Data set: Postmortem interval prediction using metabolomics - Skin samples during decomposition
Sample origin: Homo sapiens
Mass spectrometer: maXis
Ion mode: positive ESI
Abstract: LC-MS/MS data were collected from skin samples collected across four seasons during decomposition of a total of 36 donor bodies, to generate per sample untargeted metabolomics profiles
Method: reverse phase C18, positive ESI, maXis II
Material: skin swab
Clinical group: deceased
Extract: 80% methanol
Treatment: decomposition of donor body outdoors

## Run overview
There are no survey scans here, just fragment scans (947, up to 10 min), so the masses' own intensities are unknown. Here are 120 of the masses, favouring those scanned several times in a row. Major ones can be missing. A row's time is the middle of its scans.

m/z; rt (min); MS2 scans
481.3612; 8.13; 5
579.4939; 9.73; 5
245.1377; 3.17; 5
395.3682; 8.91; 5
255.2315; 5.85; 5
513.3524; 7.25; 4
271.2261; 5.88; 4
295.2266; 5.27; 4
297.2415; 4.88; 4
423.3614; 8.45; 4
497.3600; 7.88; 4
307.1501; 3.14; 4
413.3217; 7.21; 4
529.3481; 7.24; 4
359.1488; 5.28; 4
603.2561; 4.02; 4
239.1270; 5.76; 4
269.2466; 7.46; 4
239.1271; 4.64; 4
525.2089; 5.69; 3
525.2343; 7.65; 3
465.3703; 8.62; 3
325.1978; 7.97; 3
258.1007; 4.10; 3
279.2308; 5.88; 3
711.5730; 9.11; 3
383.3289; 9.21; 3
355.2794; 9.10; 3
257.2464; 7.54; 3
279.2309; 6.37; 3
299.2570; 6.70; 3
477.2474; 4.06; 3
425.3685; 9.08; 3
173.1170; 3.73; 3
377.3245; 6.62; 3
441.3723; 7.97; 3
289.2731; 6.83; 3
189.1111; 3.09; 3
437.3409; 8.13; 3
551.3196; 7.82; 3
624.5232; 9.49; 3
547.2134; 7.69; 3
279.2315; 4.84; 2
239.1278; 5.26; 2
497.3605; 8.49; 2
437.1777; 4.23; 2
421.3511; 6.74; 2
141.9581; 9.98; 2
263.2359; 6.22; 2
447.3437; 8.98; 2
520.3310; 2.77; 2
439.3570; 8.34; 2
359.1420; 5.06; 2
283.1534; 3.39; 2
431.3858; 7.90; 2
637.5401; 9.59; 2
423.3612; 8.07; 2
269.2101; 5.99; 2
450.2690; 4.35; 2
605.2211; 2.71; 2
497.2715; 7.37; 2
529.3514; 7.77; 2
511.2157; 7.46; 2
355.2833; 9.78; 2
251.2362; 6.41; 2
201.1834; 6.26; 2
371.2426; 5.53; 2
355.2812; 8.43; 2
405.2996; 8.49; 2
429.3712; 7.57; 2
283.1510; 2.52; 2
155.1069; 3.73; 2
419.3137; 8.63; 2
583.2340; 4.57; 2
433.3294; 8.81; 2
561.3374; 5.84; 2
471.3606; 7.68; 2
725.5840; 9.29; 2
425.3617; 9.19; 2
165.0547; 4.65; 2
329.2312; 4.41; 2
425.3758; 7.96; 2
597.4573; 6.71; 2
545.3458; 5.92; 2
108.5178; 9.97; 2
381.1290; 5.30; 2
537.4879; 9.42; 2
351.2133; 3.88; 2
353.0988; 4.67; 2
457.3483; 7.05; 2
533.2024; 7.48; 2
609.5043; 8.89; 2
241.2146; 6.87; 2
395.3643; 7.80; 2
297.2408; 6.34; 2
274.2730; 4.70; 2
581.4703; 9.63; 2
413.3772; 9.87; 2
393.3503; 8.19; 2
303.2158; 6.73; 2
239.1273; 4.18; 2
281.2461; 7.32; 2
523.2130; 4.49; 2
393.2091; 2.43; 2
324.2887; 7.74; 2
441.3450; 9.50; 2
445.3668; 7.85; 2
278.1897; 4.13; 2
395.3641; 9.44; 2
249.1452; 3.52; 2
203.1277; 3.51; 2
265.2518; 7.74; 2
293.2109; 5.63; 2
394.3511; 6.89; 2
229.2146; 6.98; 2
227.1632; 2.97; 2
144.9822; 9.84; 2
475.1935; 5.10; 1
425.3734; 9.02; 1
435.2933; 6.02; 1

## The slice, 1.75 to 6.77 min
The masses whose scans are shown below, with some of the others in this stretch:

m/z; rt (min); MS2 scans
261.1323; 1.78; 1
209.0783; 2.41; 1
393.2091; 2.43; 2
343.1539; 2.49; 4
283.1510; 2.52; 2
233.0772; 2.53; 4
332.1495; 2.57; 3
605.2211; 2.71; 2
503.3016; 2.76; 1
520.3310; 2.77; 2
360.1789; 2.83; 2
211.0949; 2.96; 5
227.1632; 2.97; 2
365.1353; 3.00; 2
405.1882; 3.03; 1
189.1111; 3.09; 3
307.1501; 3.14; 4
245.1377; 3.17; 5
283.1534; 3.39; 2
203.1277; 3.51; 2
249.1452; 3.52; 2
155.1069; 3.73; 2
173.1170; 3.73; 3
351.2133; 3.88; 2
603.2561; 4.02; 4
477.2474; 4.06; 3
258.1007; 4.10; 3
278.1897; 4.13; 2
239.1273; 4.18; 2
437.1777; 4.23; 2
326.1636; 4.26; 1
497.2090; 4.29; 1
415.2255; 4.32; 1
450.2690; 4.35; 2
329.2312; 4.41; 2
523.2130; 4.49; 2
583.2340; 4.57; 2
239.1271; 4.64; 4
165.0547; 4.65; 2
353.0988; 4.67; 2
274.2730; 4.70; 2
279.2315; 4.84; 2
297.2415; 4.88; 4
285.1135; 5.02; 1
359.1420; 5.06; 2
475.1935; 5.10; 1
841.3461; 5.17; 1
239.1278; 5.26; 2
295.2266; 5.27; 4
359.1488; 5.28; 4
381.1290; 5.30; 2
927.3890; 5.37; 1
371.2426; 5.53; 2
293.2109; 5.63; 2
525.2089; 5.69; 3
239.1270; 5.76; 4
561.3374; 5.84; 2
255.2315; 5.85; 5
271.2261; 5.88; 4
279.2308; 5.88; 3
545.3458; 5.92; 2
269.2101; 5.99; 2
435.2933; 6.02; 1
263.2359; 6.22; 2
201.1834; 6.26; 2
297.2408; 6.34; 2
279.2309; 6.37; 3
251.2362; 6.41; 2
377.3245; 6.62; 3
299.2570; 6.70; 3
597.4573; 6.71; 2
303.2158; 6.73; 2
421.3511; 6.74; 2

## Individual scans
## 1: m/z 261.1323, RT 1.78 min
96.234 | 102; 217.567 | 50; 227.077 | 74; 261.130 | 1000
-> Tentative composition C10H22NaO6+. Another ion of the same compound would help confirm this.

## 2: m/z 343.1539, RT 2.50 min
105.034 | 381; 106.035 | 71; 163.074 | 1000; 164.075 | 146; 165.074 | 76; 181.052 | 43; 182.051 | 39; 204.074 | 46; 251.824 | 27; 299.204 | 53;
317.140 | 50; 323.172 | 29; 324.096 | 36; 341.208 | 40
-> [M+H]+ of C20H22O5; best candidate, uncertain: Di(propylene glycol) dibenzoate, CC(COCC(C)OC(=O)c1ccccc1)OC(=O)c1ccccc1. A better scan would help confirm this. Estimated probability 0.50.
Chance of each structure for C20H22O5 [M+H]+:
- Di(propylene glycol) dibenzoate, CC(COCC(C)OC(=O)c1ccccc1)OC(=O)c1ccccc1 (50%)
- 2-(2-benzoyloxypropoxy)propyl benzoate, CC(COC(=O)c1ccccc1)OCC(C)OC(=O)c1ccccc1 (6%)
- 3-(3-benzoyloxypropoxy)propyl benzoate, O=C(OCCCOCCCOC(=O)c1ccccc1)c1ccccc1 (4%)
- something else (40%)
Peaks:
- m/z 105.034 C7H5O+
- m/z 163.074 C10H11O2+ (loss of C10H12O3)
- m/z 317.140 C18H21O5+ (loss of C2H2)

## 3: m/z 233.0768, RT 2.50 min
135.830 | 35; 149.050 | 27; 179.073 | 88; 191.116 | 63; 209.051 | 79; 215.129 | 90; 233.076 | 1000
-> Tentative composition C11H14NaO4+. A better scan would help confirm this.

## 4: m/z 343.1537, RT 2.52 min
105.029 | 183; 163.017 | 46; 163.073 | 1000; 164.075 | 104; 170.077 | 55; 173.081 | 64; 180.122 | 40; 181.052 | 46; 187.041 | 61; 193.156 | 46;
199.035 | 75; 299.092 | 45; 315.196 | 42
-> The ion is C20H23O5+. A better scan would help confirm this. Much of the strong signal is not assigned to this ion.

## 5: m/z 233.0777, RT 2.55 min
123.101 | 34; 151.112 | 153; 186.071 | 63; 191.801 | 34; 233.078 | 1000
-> Tentative composition C11H14NaO4+. Another ion of the same compound would help confirm this.

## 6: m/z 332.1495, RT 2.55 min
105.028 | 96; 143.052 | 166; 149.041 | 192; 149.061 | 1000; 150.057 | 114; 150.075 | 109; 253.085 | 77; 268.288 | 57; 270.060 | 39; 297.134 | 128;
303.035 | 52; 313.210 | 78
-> Tentative composition C18H22NO5+. A better scan would help confirm this. Estimated probability 0.79.
Chance of each structure for C18H18O5 [M+NH4]+:
- Diethylene glycol dibenzoate, O=C(OCCOCCOC(=O)c1ccccc1)c1ccccc1 (27%)
- something else (73%)
Peaks:
- m/z 149.061 C9H9O2+ (loss of C9H13NO3)
- m/z 150.075 C5H12NO4+ (loss of C13H10O)
- m/z 253.085 C16H13O3+

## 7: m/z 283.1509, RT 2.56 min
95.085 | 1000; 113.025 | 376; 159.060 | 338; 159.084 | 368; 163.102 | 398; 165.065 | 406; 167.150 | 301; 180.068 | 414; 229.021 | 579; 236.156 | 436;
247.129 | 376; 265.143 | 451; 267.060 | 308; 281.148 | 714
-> Tentative composition C15H23O5+. A better scan would help confirm this. Much of the strong signal is not assigned to this ion.

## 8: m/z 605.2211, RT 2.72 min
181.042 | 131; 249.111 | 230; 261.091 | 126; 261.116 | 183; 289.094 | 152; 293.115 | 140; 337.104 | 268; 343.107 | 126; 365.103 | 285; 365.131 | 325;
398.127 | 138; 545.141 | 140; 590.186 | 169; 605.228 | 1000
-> Tentatively Lyoniresinol 9'-glucoside, COc1cc(C2c3c(cc(OC)c(O)c3OC)CC(CO)C2COC2OC(CO)C(O)C(O)C2O)cc(OC)c1O or a related isomer (C28H38O13, [M+Na]+). A better scan would help confirm this. Estimated probability 0.53.
Peaks:
- m/z 289.094 C12H17O8+
- m/z 337.104 C18H18NaO5+
- m/z 365.131 C11H25O13+

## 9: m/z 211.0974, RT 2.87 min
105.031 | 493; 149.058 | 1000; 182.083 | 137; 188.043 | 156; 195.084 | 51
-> C11H15O4+; most likely C11H14O4 as [M+H]+. No structure assigned. Estimated probability 0.71.
Chance of each structure for C11H14O4 [M+H]+:
- 2-(2-Hydroxyethoxy)ethyl benzoate, O=C(OCCOCCO)c1ccccc1 (48%)
- 2-(methoxymethoxy)ethyl benzoate, COCOCCOC(=O)c1ccccc1 (4%)
- something else (48%)
Peaks:
- m/z 149.058 C9H9O2+ (loss of C2H6O2)

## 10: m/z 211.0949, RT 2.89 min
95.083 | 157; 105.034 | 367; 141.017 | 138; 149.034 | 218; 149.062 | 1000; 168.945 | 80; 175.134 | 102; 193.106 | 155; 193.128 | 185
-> The ion is C11H15O4+. A better scan would help confirm this. Much of the strong signal is not assigned to this ion.

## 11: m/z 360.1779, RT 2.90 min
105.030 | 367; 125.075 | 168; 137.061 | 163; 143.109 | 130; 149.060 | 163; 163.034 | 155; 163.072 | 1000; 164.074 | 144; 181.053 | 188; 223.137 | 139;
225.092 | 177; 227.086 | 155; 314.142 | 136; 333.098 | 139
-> Tentative composition C20H26NO5+. A better scan would help confirm this. Much of the strong signal is not assigned to this ion.

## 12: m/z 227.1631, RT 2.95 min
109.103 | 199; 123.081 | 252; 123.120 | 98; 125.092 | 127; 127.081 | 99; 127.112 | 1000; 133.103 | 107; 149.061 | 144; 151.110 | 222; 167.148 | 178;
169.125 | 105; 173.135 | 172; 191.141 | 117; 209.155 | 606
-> Formula candidates: C13H23O3+ 0.86. Under C13H23O3+: assigned ions: 209.155 C13H21O2+, 191.141 C13H19O+, 133.103 C10H13+, 127.112 C8H15O+, 123.081 C8H11O+, 109.103 C8H13+. Mass differences fit H2O to 209.155, 2 H2O to 191.141.

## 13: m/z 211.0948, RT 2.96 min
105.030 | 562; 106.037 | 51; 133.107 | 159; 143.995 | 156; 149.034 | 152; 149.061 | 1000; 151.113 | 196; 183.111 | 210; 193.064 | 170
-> The ion is C11H15O4+. A better scan would help confirm this.

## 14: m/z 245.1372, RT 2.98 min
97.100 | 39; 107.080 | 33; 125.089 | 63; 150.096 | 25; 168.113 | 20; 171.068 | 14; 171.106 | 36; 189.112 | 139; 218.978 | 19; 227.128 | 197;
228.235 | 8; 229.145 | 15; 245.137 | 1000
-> Tentative composition C12H21O5+. A better scan would help confirm this. Estimated probability 0.85.
Peaks:
- m/z 97.100 C7H13+ (loss of C5H8O5)
- m/z 189.112 C9H17O4+ (loss of C3H4O)
- m/z 227.128 C12H19O4+ (loss of H2O)
- m/z 245.137 C12H21O5+ precursor

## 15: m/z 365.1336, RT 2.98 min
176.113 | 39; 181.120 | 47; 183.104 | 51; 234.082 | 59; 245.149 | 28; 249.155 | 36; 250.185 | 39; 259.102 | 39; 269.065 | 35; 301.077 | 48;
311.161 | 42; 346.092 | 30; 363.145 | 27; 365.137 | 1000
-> Tentative composition C20H22NaO5+. Another ion of the same compound would help confirm this.

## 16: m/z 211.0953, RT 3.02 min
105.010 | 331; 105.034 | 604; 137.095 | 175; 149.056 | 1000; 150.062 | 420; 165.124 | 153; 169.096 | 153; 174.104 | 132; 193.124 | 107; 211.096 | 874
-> The ion is C11H15O4+. A better scan would help confirm this. Much of the strong signal is not assigned to this ion.

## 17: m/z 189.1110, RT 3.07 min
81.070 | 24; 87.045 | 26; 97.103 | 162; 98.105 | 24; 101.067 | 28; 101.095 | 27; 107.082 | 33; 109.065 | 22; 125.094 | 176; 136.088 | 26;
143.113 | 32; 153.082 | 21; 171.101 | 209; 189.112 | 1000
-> C9H16O4, [M+H]+: Azelaic acid or an isomer (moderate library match). O=C(O)CCCCCCCC(=O)O. (Lipids and lipid-like molecules / Fatty Acyls).
Peaks:
- m/z 97.103 C7H13+ (loss of C2H4O4)
- m/z 101.095 C6H13O+ (loss of C3H4O3)
- m/z 125.094 C8H13O+ (loss of CH2O2 + H2O)
- m/z 171.101 C9H15O3+ (loss of H2O)
- m/z 189.112 C9H17O4+ precursor

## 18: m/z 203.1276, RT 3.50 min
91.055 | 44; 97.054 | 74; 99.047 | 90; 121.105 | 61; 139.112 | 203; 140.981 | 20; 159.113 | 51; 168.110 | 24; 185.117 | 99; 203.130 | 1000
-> C10H19O4+; most likely C10H18O4 as [M+H]+. No structure assigned. Estimated probability 0.95.
Chance of each structure for C10H18O4 [M+H]+:
- Sebacic acid, O=C(O)CCCCCCCCC(=O)O (45%)
- something else (55%)
Peaks:
- m/z 91.055 C7H7+
- m/z 139.112 C9H15O+ (loss of CH2O2 + H2O)
- m/z 185.117 C10H17O3+ (loss of H2O)
- m/z 203.130 C10H19O4+ precursor

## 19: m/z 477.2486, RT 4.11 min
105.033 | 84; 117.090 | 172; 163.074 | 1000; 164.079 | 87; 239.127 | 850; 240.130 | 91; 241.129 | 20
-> The ion is C26H37O8+. Estimated probability 0.99. Likely class: Benzene and substituted derivatives.
Peaks:
- m/z 105.033 C7H5O+
- m/z 117.090 C6H13O2+
- m/z 163.074 C10H11O2+
- m/z 239.127 C13H19O4+

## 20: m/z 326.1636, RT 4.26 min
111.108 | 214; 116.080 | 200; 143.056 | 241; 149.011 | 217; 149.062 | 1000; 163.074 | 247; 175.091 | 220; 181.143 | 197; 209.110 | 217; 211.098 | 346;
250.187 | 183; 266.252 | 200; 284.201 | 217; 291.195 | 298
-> Fragments with one fitting formula: 116.080 C4H10N3O+.

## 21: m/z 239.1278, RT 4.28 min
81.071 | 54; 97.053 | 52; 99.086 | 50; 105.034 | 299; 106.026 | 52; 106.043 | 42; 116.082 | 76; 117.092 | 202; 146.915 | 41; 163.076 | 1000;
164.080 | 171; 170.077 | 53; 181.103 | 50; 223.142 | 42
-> C13H19O4+; most likely C13H18O4 as [M+H]+. No structure assigned. Estimated probability 0.95. Likely class: Benzene and substituted derivatives.
Peaks:
- m/z 81.071 C6H9+ (loss of C7H10O4)
- m/z 105.034 C7H5O+ (loss of C6H14O3)
- m/z 117.092 C6H13O2+ (loss of C7H6O2)
- m/z 163.076 C10H11O2+ (loss of C3H8O2)

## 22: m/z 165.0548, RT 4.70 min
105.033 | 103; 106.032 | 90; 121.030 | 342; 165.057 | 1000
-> The ion is C9H9O3+. Estimated probability 1.00.
Peaks:
- m/z 105.033 C7H5O+ (loss of C2H4O2)
- m/z 121.030 C7H5O2+ (loss of C2H4O)
- m/z 165.057 C9H9O3+ precursor

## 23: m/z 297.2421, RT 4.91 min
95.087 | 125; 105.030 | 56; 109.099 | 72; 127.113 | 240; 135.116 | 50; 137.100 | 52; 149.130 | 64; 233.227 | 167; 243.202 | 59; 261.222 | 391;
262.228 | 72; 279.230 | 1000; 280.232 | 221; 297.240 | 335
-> The ion is C18H33O3+. Estimated probability 1.00.
Peaks:
- m/z 95.087 C7H11+
- m/z 109.099 C8H13+ (loss of C10H20O3)
- m/z 127.113 C8H15O+ (loss of C10H18O2)
- m/z 135.116 C10H15+ (loss of C8H18O3)
- m/z 233.227 C17H29+ (loss of CH2O2 + H2O)
- m/z 261.222 C18H29O+ (loss of 2 H2O)
- m/z 279.230 C18H31O2+ (loss of H2O)
- m/z 297.240 C18H33O3+ precursor

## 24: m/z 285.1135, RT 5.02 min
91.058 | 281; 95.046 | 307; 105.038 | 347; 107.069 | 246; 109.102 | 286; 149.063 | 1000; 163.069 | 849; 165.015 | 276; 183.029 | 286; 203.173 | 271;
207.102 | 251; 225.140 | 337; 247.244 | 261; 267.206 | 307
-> Tentative composition C17H17O4+. A better scan would help confirm this. Much of the strong signal is not assigned to this ion.

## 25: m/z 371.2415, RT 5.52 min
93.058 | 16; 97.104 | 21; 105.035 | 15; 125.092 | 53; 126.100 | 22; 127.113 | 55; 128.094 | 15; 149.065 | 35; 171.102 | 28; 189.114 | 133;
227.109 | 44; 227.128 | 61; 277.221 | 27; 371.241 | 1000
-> The ion is C20H35O6+. Another ion of the same compound would help confirm this. Estimated probability 0.96.
Peaks:
- m/z 105.035 C7H5O+
- m/z 127.113 C8H15O+
- m/z 171.102 C9H15O3+
- m/z 189.114 C9H17O4+ (loss of C11H18O2)
- m/z 227.128 C12H19O4+ (loss of C8H16O2)
- m/z 371.241 C20H35O6+ precursor

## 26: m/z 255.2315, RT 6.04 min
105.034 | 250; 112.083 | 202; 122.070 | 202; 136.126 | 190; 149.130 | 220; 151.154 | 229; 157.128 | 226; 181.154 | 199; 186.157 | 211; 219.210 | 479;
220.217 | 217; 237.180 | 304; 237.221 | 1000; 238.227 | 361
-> The ion is C16H31O2+. Much of the strong signal is not assigned to this ion.

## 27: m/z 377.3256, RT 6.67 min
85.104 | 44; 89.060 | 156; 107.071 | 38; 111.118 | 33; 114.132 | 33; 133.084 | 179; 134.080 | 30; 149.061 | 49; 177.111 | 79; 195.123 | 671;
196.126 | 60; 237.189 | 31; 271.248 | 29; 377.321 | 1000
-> Formula candidates: C21H45O5+ 0.51. The first would be C21H44O5 as [M+H]+. Under C21H45O5+: assigned product ions: 195.123 C8H19O5+, 111.118 C8H15+, 107.071 C4H11O3+.

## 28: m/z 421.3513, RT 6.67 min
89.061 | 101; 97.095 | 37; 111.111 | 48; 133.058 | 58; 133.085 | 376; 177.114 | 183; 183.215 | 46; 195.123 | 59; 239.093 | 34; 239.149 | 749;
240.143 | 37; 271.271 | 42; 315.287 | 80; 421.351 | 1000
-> C23H49O6+; most likely C23H48O6 as [M+H]+. No structure assigned. Estimated probability 0.91. Likely class: Organooxygen compounds.
Chance of each structure for C23H48O6 [M+H]+:
- 2-[2-[2-[2-(2-tridecoxyethoxy)ethoxy]ethoxy]ethoxy]ethanol, CCCCCCCCCCCCCOCCOCCOCCOCCOCCO (46%)
- CC(C)CC(C)CC(C)CC(C)COCCOCCOCCOCCOCCO (4%)
- CC(C)CC(C)CCCC(C)CCOCCOCCOCCOCCOCCO (3%)
- something else (47%)
Peaks:
- m/z 195.123 C8H19O5+
- m/z 239.149 C10H23O6+ (loss of C13H26)
- m/z 315.287 C19H39O3+ (loss of C4H10O3)
- m/z 421.351 C23H49O6+ precursor

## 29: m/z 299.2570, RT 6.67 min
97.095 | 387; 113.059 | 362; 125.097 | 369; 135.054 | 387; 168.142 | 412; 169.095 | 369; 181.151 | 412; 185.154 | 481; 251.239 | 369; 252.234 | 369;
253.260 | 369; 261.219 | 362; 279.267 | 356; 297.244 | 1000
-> Tentative composition C18H35O3+.

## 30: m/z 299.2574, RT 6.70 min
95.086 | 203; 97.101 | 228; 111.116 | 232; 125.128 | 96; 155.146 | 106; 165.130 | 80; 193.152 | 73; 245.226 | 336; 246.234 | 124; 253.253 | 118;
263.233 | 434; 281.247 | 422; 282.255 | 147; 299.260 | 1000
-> The ion is C18H35O3+. Estimated probability 0.99.
Chance of each structure for C18H34O3 [M+H]+:
- FA 18:1+1O, CCCCCCCCC1OC1CCCCCCCC(=O)O (9%)
- something else (91%)
Peaks:
- m/z 95.086 C7H11+
- m/z 97.101 C7H13+
- m/z 111.116 C8H15+ (loss of C10H20O3)
- m/z 245.226 C18H29+ (loss of 3 H2O)
- m/z 253.253 C17H33O+ (loss of CH2O2)
- m/z 281.247 C18H33O2+ (loss of H2O)
- m/z 299.260 C18H35O3+ precursor

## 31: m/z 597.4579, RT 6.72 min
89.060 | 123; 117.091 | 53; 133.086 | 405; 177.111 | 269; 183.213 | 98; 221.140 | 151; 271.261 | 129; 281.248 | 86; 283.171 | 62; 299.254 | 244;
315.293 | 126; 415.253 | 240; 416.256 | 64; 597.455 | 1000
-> Tentative composition C31H65O10+. Estimated probability 0.54.
Chance of each structure for C31H64O10 [M+H]+:
- CCCCCCCCCCCCCOCCOCCOCCOCCOCCOCCOCCOCCOCCO (24%)
- CC(C)CCCCCCCCCCOCCOCCOCCOCCOCCOCCOCCOCCOCCO (6%)
- CCCCCCCCCCC(C)COCCOCCOCCOCCOCCOCCOCCOCCOCCO (3%)
- something else (67%)
Peaks:
- m/z 89.060 C4H9O2+
- m/z 117.091 C6H13O2+
- m/z 133.086 C6H13O3+
- m/z 177.111 C8H17O4+
- m/z 221.140 C10H21O5+
- m/z 271.261 C17H35O2+
- m/z 281.248 C18H33O2+
- m/z 283.171 C19H23O2+
- m/z 415.253 C18H39O10+ (loss of C13H26)
- m/z 597.455 C31H65O10+ precursor

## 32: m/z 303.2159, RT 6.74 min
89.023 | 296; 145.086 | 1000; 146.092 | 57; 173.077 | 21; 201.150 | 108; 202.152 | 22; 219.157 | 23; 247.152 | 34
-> C16H31O5+; most likely C16H30O5 as [M+H]+. No structure assigned. Estimated probability 0.99. Likely class: Fatty Acyls.
Chance of each structure for C16H30O5 [M+H]+:
- dibutyl 2-butoxybutanedioate, CCCCOC(=O)CC(OCCCC)C(=O)OCCCC (50%)
- bis(2-methylpropyl) 2-(2-methylpropoxy)butanedioate, CC(C)COC(=O)CC(OCC(C)C)C(=O)OCC(C)C (15%)
- something else (35%)
Peaks:
- m/z 89.023 C3H5O3+
- m/z 145.086 C7H13O3+ (loss of C9H18O2)
- m/z 201.150 C11H21O3+ (loss of C5H10O2)

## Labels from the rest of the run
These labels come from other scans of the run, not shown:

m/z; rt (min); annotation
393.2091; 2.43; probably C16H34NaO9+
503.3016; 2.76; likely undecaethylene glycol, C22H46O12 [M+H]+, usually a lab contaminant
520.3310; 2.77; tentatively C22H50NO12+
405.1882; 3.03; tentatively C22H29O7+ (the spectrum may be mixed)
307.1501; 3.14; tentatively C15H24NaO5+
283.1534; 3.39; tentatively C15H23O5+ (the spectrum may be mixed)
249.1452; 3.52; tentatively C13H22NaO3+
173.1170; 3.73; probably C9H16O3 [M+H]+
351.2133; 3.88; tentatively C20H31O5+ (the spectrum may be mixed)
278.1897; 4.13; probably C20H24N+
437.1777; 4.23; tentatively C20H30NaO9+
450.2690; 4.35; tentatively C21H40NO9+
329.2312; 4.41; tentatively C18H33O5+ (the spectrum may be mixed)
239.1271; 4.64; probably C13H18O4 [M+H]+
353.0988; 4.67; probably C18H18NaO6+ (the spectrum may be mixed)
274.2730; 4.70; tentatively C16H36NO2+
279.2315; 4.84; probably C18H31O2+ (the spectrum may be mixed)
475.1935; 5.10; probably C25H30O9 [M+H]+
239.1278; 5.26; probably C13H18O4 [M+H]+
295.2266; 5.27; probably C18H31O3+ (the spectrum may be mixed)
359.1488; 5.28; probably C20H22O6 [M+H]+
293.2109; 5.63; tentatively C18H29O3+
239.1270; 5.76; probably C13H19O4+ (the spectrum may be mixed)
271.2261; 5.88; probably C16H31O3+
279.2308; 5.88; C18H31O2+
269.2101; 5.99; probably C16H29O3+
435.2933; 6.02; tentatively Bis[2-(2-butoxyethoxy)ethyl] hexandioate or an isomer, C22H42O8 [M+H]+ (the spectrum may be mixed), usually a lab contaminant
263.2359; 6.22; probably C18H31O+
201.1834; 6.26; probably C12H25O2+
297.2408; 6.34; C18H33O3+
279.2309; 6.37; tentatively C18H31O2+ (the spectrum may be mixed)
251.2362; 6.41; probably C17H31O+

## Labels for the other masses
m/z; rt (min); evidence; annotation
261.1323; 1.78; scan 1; tentatively C10H22NaO6+
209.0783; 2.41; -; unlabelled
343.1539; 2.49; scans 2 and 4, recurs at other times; tentatively Di(propylene glycol) dibenzoate, C20H22O5 [M+H]+, usually a lab contaminant (perhaps background, or a peak's tail)
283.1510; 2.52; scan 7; tentatively C15H23O5+ (the spectrum may be mixed)
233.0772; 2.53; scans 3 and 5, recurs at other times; tentatively C11H14NaO4+ (perhaps background, or a peak's tail)
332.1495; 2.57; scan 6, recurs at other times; tentatively C18H22NO5+ (perhaps background, or a peak's tail)
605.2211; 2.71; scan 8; tentatively Lyoniresinol 9'-glucoside or an isomer, C28H38O13 [M+Na]+
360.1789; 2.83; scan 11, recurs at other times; tentatively C20H26NO5+ (the spectrum may be mixed) (perhaps background, or a peak's tail)
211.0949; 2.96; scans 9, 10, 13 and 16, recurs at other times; probably C11H14O4 [M+H]+ (perhaps background, or a peak's tail)
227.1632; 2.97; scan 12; unlabelled
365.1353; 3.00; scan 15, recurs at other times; tentatively C20H22NaO5+ (perhaps background, or a peak's tail)
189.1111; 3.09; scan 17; tentatively Azelaic acid or an isomer, C9H16O4 [M+H]+
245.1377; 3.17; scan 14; tentatively C12H21O5+
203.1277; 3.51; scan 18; probably C10H18O4 [M+H]+
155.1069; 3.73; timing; probably [M+H-H2O]+ of the molecule that gives 173.1170 (C9H16O3)
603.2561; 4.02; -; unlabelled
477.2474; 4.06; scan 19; C26H37O8+
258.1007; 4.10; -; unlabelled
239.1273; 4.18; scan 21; probably C13H18O4 [M+H]+
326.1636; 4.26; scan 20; unlabelled
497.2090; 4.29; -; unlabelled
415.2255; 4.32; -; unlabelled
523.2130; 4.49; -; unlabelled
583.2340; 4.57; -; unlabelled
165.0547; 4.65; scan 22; C9H9O3+
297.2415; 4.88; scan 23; C18H33O3+
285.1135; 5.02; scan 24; tentatively C17H17O4+ (the spectrum may be mixed)
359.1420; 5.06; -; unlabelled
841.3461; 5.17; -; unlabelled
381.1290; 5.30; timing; probably [M+Na]+ of the molecule that gives 359.1488 (C20H22O6)
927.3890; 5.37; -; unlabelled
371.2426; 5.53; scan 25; probably C20H35O6+
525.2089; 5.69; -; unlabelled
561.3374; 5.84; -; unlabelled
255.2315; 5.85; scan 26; probably C16H31O2+ (the spectrum may be mixed)
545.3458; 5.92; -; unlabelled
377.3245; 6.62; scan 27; unlabelled
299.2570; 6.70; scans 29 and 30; tentatively C18H35O3+
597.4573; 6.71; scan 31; tentatively C31H65O10+
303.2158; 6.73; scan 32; probably C16H30O5 [M+H]+
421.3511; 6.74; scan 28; probably C23H48O6 [M+H]+

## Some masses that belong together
- At 3.73 min, 2 masses probably come from one molecule, C9H16O3: 173.1170 [M+H]+ and 155.1069 [M+H-H2O]+.
- At 5.28 min, 2 masses probably come from one molecule, C20H22O6: 359.1488 [M+H]+ and 381.1290 [M+Na]+.